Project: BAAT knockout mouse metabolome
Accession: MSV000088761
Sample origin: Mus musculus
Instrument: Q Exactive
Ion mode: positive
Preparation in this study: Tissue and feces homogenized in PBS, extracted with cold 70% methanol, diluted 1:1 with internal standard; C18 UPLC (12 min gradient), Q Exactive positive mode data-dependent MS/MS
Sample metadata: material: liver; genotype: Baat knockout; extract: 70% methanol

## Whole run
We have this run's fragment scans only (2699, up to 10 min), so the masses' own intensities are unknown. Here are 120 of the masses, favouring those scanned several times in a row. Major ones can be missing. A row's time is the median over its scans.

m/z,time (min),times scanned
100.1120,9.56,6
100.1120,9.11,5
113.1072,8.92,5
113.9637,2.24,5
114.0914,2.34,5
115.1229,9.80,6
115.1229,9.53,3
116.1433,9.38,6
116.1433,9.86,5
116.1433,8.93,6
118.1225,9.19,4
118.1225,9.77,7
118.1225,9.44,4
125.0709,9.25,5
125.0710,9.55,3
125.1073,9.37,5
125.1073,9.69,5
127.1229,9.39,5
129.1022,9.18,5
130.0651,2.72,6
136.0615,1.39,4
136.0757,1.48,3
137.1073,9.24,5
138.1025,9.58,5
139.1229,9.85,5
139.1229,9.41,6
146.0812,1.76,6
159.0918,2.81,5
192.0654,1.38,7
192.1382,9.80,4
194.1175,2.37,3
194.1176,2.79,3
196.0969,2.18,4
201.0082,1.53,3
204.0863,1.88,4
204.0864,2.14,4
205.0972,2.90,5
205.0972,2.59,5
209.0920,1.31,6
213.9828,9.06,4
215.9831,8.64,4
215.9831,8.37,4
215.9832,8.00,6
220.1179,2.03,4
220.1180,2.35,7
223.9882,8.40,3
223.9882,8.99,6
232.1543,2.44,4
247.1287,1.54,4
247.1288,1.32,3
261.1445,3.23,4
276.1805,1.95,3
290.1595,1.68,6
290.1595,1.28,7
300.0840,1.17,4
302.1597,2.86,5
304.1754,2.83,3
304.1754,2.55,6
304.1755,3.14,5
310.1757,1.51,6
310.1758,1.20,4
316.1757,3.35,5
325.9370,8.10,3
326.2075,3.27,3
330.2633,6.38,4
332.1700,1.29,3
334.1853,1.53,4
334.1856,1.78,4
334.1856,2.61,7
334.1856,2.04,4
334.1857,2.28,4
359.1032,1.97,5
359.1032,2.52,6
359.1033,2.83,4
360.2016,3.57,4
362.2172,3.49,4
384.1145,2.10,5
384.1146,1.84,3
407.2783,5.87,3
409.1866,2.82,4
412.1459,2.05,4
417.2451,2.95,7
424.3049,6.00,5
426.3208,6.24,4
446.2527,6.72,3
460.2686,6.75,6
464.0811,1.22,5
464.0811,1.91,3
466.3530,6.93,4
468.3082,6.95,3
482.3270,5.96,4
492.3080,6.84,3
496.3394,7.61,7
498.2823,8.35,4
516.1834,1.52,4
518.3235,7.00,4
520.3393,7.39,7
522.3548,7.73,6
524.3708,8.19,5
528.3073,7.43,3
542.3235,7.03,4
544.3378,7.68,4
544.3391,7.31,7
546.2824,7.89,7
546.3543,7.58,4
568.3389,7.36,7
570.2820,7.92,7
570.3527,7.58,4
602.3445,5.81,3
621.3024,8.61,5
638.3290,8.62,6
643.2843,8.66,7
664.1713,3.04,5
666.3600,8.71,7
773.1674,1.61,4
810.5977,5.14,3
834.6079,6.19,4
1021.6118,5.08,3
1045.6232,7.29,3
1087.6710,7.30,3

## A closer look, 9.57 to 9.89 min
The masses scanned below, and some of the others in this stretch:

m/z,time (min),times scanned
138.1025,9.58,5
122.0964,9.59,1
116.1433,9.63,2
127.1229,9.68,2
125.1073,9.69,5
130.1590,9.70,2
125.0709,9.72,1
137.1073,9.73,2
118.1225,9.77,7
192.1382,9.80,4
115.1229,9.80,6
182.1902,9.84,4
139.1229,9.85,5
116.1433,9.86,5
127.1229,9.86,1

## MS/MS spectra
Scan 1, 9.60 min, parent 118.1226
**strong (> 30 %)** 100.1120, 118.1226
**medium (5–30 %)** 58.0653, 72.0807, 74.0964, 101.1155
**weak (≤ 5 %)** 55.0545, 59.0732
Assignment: Ion C6H16NO+, likely [M+H]+ of C6H15NO; structure open.
Candidates for C6H15NO [M+H]+, with the chance of each: N,N-Diethylethanolamine, CCN(CC)CCO, p=0.38 | 3-(ethylamino)butan-2-ol, CCNC(C)C(C)O, p=0.07 | other, p=0.55
Peak formulas, by exact mass: m/z 55.0545 C4H7+ | m/z 58.0653 C3H8N+ (loss of C3H8O) | m/z 72.0807 C4H10N+ (loss of C2H6O) | m/z 74.0964 C4H12N+ (loss of C2H4O) | m/z 100.1120 C6H14N+ (loss of H2O) | m/z 118.1226 C6H16NO+ precursor

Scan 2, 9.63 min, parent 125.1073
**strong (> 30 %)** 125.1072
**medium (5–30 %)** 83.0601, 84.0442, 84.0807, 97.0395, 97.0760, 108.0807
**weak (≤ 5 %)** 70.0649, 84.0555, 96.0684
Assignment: Ion formula C7H13N2+; adduct and structure open.
Peak formulas, by exact mass: m/z 70.0649 C4H8N+ (loss of C3H5N) | m/z 83.0601 C4H7N2+ (loss of C3H6) | m/z 84.0807 C5H10N+ (loss of C2H3N) | m/z 97.0760 C5H9N2+ (loss of C2H4) | m/z 108.0807 C7H10N+ (loss of NH3) | m/z 125.1072 C7H13N2+ precursor

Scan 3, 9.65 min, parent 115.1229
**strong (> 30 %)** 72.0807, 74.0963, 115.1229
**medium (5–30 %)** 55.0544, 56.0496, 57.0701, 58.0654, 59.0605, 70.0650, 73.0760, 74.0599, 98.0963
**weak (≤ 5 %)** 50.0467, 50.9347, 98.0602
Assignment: Ion formula C6H15N2+; adduct and structure open.
Peak formulas, by exact mass: m/z 55.0544 C4H7+ (loss of C2H8N2) | m/z 56.0496 C3H6N+ (loss of C3H9N) | m/z 57.0701 C4H9+ (loss of C2H6N2) | m/z 58.0654 C3H8N+ (loss of C3H7N) | m/z 59.0605 C2H7N2+ (loss of C4H8) | m/z 70.0650 C4H8N+ (loss of C2H7N) | m/z 72.0807 C4H10N+ (loss of C2H5N) | m/z 73.0760 C3H9N2+ (loss of C3H6) | m/z 74.0963 C4H12N+ (loss of C2H3N) | m/z 98.0963 C6H12N+ (loss of NH3) | m/z 115.1229 C6H15N2+ precursor

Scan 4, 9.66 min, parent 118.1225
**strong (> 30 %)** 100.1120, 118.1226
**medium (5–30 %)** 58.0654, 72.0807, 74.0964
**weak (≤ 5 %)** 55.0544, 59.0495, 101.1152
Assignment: Ion C6H16NO+, likely [M+H]+ of C6H15NO; structure open.
Candidates for C6H15NO [M+H]+, with the chance of each: N,N-Diethylethanolamine, CCN(CC)CCO, p=0.38 | 3-(ethylamino)butan-2-ol, CCNC(C)C(C)O, p=0.07 | other, p=0.55
Peak formulas, by exact mass: m/z 55.0544 C4H7+ | m/z 58.0654 C3H8N+ (loss of C3H8O) | m/z 72.0807 C4H10N+ (loss of C2H6O) | m/z 74.0964 C4H12N+ (loss of C2H4O) | m/z 100.1120 C6H14N+ (loss of H2O) | m/z 118.1226 C6H16NO+ precursor

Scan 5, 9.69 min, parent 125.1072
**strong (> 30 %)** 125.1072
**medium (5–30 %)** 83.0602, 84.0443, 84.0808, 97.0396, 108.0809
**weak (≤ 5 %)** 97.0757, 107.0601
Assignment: Ion formula C7H13N2+; adduct and structure open.
Peak formulas, by exact mass: m/z 83.0602 C4H7N2+ (loss of C3H6) | m/z 84.0808 C5H10N+ (loss of C2H3N) | m/z 97.0757 C5H9N2+ (loss of C2H4) | m/z 108.0809 C7H10N+ (loss of NH3) | m/z 125.1072 C7H13N2+ precursor

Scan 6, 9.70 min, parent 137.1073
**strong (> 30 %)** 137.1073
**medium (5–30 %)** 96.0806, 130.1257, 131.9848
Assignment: Ion formula C8H13N2+; adduct and structure open.
Peak formulas, by exact mass: m/z 96.0806 C6H10N+ (loss of C2H3N) | m/z 137.1073 C8H13N2+ precursor

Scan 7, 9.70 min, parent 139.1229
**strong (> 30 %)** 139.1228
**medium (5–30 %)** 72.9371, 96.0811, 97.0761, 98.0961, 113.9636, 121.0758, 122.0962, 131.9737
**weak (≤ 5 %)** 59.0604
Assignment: Ion formula C8H15N2+; adduct and structure open.
Peak formulas, by exact mass: m/z 59.0604 C2H7N2+ (loss of C6H8) | m/z 96.0811 C6H10N+ (loss of C2H5N) | m/z 97.0761 C5H9N2+ (loss of C3H6) | m/z 98.0961 C6H12N+ (loss of C2H3N) | m/z 122.0962 C8H12N+ (loss of NH3) | m/z 139.1228 C8H15N2+ precursor

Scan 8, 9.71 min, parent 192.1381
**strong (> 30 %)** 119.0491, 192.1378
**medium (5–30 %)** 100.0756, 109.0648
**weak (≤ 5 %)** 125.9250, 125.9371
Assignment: Ion formula C12H18NO+; adduct and structure open. Class: Benzene and substituted derivatives.
Peak formulas, by exact mass: m/z 100.0756 C5H10NO+ (loss of C7H8) | m/z 109.0648 C7H9O+ (loss of C5H9N) | m/z 119.0491 C8H7O+ (loss of C4H11N) | m/z 192.1378 C12H18NO+ precursor

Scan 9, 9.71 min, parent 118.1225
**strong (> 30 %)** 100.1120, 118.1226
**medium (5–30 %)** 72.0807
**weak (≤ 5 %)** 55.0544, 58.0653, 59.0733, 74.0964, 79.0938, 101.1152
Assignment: Ion C6H16NO+, likely [M+H]+ of C6H15NO; structure open.
Candidates for C6H15NO [M+H]+, with the chance of each: N,N-Diethylethanolamine, CCN(CC)CCO, p=0.38 | 3-(ethylamino)butan-2-ol, CCNC(C)C(C)O, p=0.07 | other, p=0.55
Peak formulas, by exact mass: m/z 55.0544 C4H7+ | m/z 58.0653 C3H8N+ (loss of C3H8O) | m/z 72.0807 C4H10N+ (loss of C2H6O) | m/z 74.0964 C4H12N+ (loss of C2H4O) | m/z 100.1120 C6H14N+ (loss of H2O) | m/z 118.1226 C6H16NO+ precursor

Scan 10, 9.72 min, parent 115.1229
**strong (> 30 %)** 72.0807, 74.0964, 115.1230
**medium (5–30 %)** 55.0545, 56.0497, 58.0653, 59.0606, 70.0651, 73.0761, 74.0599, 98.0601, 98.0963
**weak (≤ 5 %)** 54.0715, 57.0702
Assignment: Ion formula C6H15N2+; adduct and structure open.
Peak formulas, by exact mass: m/z 55.0545 C4H7+ (loss of C2H8N2) | m/z 56.0497 C3H6N+ (loss of C3H9N) | m/z 58.0653 C3H8N+ (loss of C3H7N) | m/z 59.0606 C2H7N2+ (loss of C4H8) | m/z 70.0651 C4H8N+ (loss of C2H7N) | m/z 72.0807 C4H10N+ (loss of C2H5N) | m/z 73.0761 C3H9N2+ (loss of C3H6) | m/z 74.0964 C4H12N+ (loss of C2H3N) | m/z 98.0963 C6H12N+ (loss of NH3) | m/z 115.1230 C6H15N2+ precursor

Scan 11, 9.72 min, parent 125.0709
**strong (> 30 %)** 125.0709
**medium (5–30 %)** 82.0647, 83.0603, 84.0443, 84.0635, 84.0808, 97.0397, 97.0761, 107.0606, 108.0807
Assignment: Ion formula C6H9N2O+; adduct and structure open.
Peak formulas, by exact mass: m/z 82.0647 C5H8N+ (loss of HNCO) | m/z 83.0603 C4H7N2+ (loss of C2H2O) | m/z 84.0443 C4H6NO+ (loss of C2H3N) | m/z 97.0397 C4H5N2O+ (loss of C2H4) | m/z 97.0761 C5H9N2+ (loss of CO) | m/z 107.0606 C6H7N2+ (loss of H2O) | m/z 125.0709 C6H9N2O+ precursor

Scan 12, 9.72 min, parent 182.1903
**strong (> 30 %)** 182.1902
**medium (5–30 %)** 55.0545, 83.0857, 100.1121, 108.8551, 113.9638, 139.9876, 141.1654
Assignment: Ion formula C12H24N+; adduct and structure open. Class: Organonitrogen compounds.
Peak formulas, by exact mass: m/z 55.0545 C4H7+ | m/z 83.0857 C6H11+ (loss of C6H13N) | m/z 100.1121 C6H14N+ (loss of C6H10) | m/z 182.1902 C12H24N+ precursor

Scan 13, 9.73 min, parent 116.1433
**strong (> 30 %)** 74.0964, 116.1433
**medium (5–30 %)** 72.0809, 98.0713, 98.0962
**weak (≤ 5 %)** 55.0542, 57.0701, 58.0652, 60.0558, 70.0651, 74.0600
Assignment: Ion C7H18N+, likely [M+H]+ of C7H17N; structure open. Class: Organonitrogen compounds.
Candidates for C7H17N [M+H]+, with the chance of each: N,N-diethylpropan-2-amine, CCN(CC)C(C)C, p=0.10 | CCCN(CC)CC, p=0.06 | other, p=0.84
Peak formulas, by exact mass: m/z 55.0542 C4H7+ | m/z 57.0701 C4H9+ (loss of C3H9N) | m/z 58.0652 C3H8N+ (loss of C4H10) | m/z 72.0809 C4H10N+ (loss of C3H8) | m/z 74.0964 C4H12N+ (loss of C3H6) | m/z 116.1433 C7H18N+ precursor

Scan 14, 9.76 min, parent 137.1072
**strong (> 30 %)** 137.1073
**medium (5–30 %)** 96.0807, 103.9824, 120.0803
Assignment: Ion formula C8H13N2+; adduct and structure open.
Peak formulas, by exact mass: m/z 96.0807 C6H10N+ (loss of C2H3N) | m/z 120.0803 C8H10N+ (loss of NH3) | m/z 137.1073 C8H13N2+ precursor

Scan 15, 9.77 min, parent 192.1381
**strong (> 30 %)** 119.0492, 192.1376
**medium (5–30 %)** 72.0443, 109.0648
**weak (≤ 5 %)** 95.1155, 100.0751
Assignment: Ion formula C12H18NO+; adduct and structure open. Class: Benzene and substituted derivatives.
Peak formulas, by exact mass: m/z 72.0443 C3H6NO+ | m/z 100.0751 C5H10NO+ (loss of C7H8) | m/z 109.0648 C7H9O+ (loss of C5H9N) | m/z 119.0492 C8H7O+ (loss of C4H11N) | m/z 192.1376 C12H18NO+ precursor

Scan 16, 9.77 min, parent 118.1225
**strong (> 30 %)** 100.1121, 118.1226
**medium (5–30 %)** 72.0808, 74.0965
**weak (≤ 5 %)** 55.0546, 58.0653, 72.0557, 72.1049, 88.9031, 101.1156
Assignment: Ion C6H16NO+, likely [M+H]+ of C6H15NO; structure open.
Candidates for C6H15NO [M+H]+, with the chance of each: N,N-Diethylethanolamine, CCN(CC)CCO, p=0.37 | 3-(ethylamino)butan-2-ol, CCNC(C)C(C)O, p=0.07 | other, p=0.56
Peak formulas, by exact mass: m/z 55.0546 C4H7+ | m/z 58.0653 C3H8N+ (loss of C3H8O) | m/z 72.0808 C4H10N+ (loss of C2H6O) | m/z 74.0965 C4H12N+ (loss of C2H4O) | m/z 100.1121 C6H14N+ (loss of H2O) | m/z 118.1226 C6H16NO+ precursor

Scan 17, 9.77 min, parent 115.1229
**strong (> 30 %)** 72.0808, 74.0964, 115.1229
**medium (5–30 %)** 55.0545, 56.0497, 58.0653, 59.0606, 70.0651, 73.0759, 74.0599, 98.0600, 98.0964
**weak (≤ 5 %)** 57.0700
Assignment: Ion formula C6H15N2+; adduct and structure open.
Peak formulas, by exact mass: m/z 55.0545 C4H7+ (loss of C2H8N2) | m/z 56.0497 C3H6N+ (loss of C3H9N) | m/z 57.0700 C4H9+ (loss of C2H6N2) | m/z 58.0653 C3H8N+ (loss of C3H7N) | m/z 59.0606 C2H7N2+ (loss of C4H8) | m/z 70.0651 C4H8N+ (loss of C2H7N) | m/z 72.0808 C4H10N+ (loss of C2H5N) | m/z 73.0759 C3H9N2+ (loss of C3H6) | m/z 74.0964 C4H12N+ (loss of C2H3N) | m/z 98.0964 C6H12N+ (loss of NH3) | m/z 115.1229 C6H15N2+ precursor

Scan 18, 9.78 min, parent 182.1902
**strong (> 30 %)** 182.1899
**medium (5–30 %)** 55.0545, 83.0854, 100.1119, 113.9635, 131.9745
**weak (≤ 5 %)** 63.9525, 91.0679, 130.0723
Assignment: Ion formula C12H24N+; adduct and structure open. Class: Organonitrogen compounds.
Peak formulas, by exact mass: m/z 55.0545 C4H7+ | m/z 83.0854 C6H11+ (loss of C6H13N) | m/z 100.1119 C6H14N+ (loss of C6H10) | m/z 182.1899 C12H24N+ precursor

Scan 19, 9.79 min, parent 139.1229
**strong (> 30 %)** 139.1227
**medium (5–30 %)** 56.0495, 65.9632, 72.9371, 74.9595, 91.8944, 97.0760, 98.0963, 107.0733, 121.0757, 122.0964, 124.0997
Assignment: Ion formula C8H15N2+; adduct and structure open.
Peak formulas, by exact mass: m/z 56.0495 C3H6N+ (loss of C5H9N) | m/z 97.0760 C5H9N2+ (loss of C3H6) | m/z 98.0963 C6H12N+ (loss of C2H3N) | m/z 107.0733 C7H9N+• | m/z 122.0964 C8H12N+ (loss of NH3) | m/z 139.1227 C8H15N2+ precursor

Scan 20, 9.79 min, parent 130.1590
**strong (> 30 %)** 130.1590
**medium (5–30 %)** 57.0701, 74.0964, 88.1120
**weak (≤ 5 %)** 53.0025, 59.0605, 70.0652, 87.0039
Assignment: Ion formula C8H20N+; adduct and structure open. Class: Organonitrogen compounds.
Peak formulas, by exact mass: m/z 57.0701 C4H9+ (loss of C4H11N) | m/z 74.0964 C4H12N+ (loss of C4H8) | m/z 88.1120 C5H14N+ (loss of C3H6) | m/z 130.1590 C8H20N+ precursor

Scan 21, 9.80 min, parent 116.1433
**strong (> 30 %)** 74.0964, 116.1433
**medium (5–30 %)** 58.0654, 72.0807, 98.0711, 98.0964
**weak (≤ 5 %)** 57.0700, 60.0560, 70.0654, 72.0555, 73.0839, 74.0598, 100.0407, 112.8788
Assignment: Ion C7H18N+, likely [M+H]+ of C7H17N; structure open. Class: Organonitrogen compounds.
Candidates for C7H17N [M+H]+, with the chance of each: N,N-diethylpropan-2-amine, CCN(CC)C(C)C, p=0.10 | CCCN(CC)CC, p=0.06 | other, p=0.84
Peak formulas, by exact mass: m/z 57.0700 C4H9+ (loss of C3H9N) | m/z 58.0654 C3H8N+ (loss of C4H10) | m/z 72.0807 C4H10N+ (loss of C3H8) | m/z 74.0964 C4H12N+ (loss of C3H6) | m/z 116.1433 C7H18N+ precursor

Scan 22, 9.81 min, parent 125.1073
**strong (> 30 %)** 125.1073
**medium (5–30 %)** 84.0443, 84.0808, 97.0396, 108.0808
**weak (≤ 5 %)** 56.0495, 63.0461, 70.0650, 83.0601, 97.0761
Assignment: Ion formula C7H13N2+; adduct and structure open.
Peak formulas, by exact mass: m/z 56.0495 C3H6N+ (loss of C4H7N) | m/z 70.0650 C4H8N+ (loss of C3H5N) | m/z 83.0601 C4H7N2+ (loss of C3H6) | m/z 84.0808 C5H10N+ (loss of C2H3N) | m/z 97.0761 C5H9N2+ (loss of C2H4) | m/z 108.0808 C7H10N+ (loss of NH3) | m/z 125.1073 C7H13N2+ precursor

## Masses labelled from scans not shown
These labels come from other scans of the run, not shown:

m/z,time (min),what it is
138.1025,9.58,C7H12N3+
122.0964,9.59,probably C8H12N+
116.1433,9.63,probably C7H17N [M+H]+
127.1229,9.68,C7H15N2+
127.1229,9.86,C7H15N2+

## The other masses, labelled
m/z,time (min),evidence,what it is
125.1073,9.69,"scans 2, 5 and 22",C7H13N2+
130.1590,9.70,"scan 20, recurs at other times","C8H20N+ (perhaps background, or a peak's tail)"
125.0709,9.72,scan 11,C6H9N2O+
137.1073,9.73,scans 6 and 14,C8H13N2+
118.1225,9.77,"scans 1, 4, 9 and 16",probably C6H15NO [M+H]+
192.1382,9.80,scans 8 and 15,C12H18NO+
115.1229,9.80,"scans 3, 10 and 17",C6H15N2+
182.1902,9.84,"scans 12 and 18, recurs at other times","C12H24N+ (perhaps background, or a peak's tail)"
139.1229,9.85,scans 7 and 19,C8H15N2+
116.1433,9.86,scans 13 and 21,probably C7H17N [M+H]+